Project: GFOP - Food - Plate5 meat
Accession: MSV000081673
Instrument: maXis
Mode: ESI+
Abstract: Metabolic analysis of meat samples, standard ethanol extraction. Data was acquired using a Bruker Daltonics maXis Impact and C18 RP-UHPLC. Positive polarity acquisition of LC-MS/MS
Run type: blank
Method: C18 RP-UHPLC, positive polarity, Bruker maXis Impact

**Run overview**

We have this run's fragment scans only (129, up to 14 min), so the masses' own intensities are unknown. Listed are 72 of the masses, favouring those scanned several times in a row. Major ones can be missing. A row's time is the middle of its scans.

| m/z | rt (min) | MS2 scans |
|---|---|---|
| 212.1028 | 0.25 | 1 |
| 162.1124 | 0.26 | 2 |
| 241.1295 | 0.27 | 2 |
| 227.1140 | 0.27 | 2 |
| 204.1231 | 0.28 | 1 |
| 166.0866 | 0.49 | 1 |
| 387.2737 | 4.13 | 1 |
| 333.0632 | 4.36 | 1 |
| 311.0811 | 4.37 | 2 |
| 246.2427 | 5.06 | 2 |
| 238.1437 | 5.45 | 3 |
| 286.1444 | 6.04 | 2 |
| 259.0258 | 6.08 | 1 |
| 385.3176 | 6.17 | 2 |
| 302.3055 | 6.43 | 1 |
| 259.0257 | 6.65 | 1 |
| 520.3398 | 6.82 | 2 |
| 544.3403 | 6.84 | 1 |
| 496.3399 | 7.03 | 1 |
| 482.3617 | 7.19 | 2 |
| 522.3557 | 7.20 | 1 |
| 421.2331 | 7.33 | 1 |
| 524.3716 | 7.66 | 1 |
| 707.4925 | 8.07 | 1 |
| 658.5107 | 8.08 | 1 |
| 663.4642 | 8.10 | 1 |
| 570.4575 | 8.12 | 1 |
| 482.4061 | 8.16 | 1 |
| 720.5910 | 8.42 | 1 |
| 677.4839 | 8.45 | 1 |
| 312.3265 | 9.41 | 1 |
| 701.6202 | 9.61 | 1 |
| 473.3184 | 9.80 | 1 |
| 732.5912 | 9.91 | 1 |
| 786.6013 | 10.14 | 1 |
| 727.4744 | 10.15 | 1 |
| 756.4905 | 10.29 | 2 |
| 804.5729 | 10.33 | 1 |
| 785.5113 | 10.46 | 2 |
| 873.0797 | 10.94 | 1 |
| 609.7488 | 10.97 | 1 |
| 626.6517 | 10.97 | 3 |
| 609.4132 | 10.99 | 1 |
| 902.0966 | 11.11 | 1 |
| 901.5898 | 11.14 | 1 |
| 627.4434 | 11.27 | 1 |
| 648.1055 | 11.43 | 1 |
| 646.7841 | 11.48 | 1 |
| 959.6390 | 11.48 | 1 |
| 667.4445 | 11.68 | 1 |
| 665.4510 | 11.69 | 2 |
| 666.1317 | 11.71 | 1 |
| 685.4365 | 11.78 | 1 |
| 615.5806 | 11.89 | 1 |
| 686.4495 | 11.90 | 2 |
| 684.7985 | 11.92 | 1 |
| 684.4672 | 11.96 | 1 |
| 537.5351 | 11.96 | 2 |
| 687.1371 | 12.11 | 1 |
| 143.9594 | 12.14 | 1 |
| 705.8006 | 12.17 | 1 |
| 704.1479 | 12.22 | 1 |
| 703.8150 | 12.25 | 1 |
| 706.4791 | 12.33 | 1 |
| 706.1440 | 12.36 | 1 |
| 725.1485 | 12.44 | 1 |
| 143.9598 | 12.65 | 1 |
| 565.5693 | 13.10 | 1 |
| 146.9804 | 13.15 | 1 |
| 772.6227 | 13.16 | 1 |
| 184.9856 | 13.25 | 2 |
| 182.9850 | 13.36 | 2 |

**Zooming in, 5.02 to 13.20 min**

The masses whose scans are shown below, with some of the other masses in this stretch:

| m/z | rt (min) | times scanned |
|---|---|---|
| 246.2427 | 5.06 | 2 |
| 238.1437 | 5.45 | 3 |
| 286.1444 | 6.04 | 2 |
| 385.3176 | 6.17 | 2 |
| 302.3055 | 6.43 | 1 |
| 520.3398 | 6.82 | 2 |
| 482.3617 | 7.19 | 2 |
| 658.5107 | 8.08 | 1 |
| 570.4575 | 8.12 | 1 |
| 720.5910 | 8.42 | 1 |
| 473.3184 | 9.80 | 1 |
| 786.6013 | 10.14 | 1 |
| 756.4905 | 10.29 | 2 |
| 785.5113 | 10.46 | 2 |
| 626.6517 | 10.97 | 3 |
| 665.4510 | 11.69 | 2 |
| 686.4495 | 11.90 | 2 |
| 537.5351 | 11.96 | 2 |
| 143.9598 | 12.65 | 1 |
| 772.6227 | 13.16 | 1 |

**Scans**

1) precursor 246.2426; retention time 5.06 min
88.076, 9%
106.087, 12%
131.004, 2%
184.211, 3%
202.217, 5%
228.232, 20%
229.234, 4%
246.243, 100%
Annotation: Composition C14H32NO2+; not identified further.
Assigned peaks:
  202.217: C12H28NO+ loss of C2H4O
  228.232: C14H30NO+ loss of H2O
  246.243: C14H32NO2+ precursor

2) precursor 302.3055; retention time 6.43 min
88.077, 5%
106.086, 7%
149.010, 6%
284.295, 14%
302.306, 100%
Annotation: Ion C18H40NO2+, likely [M+H]+ of C18H39NO2; structure open.
Assigned peaks:
  106.086: C4H12NO2+
  284.295: C18H38NO+ loss of H2O
  302.306: C18H40NO2+ precursor
Structure candidates, most likely first:
  2,2'-(Tetradecylimino)diethanol, CCCCCCCCCCCCCCN(CCO)CCO as [M+H]+: 35%
  stearic acid, CCCCCCCCCCCCCCCCCC(=O)O as [M+NH4]+: 3%
  other: 62%

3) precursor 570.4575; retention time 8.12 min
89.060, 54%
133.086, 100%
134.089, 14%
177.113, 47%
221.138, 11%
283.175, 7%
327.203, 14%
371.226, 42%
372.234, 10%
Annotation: Ion C29H64NO9+, likely [M+NH4]+ of C29H60O9; structure open. Class: Organooxygen compounds.
Assigned peaks:
  89.060: C4H9O2+
  133.086: C6H13O3+
  177.113: C8H17O4+
  221.138: C10H21O5+
  283.175: C12H27O7+
  327.203: C14H31O8+
  371.226: C16H35O9+
Structure candidates for C29H60O9 [M+NH4]+, most likely first:
  CCCCCCCCCCCC(C)OCCOCCOCCOCCOCCOCCOCCOCCO: 26%
  CCCCCCCCCCCCCOCCOCCOCCOCCOCCOCCOCCOCCO: 14%
  CCCCCCCCCCC(CC)OCCOCCOCCOCCOCCOCCOCCOCCO (in silico): 4%
  CCCCCCC(CCCCCC)OCCOCCOCCOCCOCCOCCOCCOCCO (in silico): 3%
  other: 53%

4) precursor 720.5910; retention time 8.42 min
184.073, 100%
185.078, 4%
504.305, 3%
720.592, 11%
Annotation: Level 3: PC O-32:0 | C40H82NO7P | [M+H]+. Sum composition; the individual chains are not resolved.
Assigned peaks:
  184.073: C5H15NO4P+
  720.592: C40H83NO7P+ precursor

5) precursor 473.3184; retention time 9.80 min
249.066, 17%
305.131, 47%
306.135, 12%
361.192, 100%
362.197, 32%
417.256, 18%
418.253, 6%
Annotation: Ion C29H46O3P+, likely [M+H]+ of C29H45O3P; structure open.
Assigned peaks:
  305.131: C17H22O3P+
  361.192: C21H30O3P+
  417.256: C25H38O3P+ loss of C4H8
Structure candidates for C29H45O3P [M+H]+, most likely first:
  CC(C)(C)c1ccc(OP(C)(=O)Oc2ccc(C(C)(C)C)cc2C(C)(C)C)c(C(C)(C)C)c1: 25%
  bis(2,4-ditert-butylphenyl) methyl phosphite, COP(Oc1ccc(C(C)(C)C)cc1C(C)(C)C)Oc1ccc(C(C)(C)C)cc1C(C)(C)C: 14%
  Cc1cc(C(C)(C)C)c(OP(O)Oc2ccc(C(C)(C)C)cc2C(C)(C)C)c(C(C)(C)C)c1: 11%
  other: 50%

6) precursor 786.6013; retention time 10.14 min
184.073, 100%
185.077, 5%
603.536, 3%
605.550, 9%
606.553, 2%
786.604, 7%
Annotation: Level 3: PC 36:2 | C44H84NO8P | [M+H]+. Only the total of carbons and double bonds is known.
Assigned peaks:
  184.073: C5H15NO4P+
  605.550: C39H73O4+
  786.604: C44H85NO8P+ precursor

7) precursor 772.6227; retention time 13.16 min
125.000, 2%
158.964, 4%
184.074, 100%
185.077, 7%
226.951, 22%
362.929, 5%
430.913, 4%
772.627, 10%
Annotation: Level 3: PC O-36:2 | C44H86NO7P | [M+H]+.
Assigned peaks:
  184.074: C5H15NO4P+
  772.627: C44H87NO7P+ precursor

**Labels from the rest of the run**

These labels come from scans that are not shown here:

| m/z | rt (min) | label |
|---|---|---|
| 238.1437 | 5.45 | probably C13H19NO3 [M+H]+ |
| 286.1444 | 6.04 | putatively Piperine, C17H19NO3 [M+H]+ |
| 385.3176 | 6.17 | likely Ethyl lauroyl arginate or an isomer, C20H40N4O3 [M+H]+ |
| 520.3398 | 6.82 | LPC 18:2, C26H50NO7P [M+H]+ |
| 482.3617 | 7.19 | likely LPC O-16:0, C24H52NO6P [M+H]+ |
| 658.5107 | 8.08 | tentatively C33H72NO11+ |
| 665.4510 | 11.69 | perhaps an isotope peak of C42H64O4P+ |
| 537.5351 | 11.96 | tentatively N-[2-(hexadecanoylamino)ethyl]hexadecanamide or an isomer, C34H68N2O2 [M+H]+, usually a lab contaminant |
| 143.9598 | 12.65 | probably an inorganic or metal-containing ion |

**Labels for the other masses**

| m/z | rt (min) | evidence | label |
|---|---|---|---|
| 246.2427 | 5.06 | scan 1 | C14H32NO2+ |
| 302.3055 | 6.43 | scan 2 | probably C18H39NO2 [M+H]+ |
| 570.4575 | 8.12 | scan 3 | probably C29H60O9 [M+NH4]+ |
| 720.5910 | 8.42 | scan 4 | PC O-32:0, C40H82NO7P [M+H]+ |
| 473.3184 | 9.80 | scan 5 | probably C29H45O3P [M+H]+ |
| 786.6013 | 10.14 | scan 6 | PC 36:2, C44H84NO8P [M+H]+ |
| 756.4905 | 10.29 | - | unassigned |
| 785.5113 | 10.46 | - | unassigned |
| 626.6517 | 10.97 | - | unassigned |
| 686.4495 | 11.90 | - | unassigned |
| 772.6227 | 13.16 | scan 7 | PC O-36:2, C44H86NO7P [M+H]+ |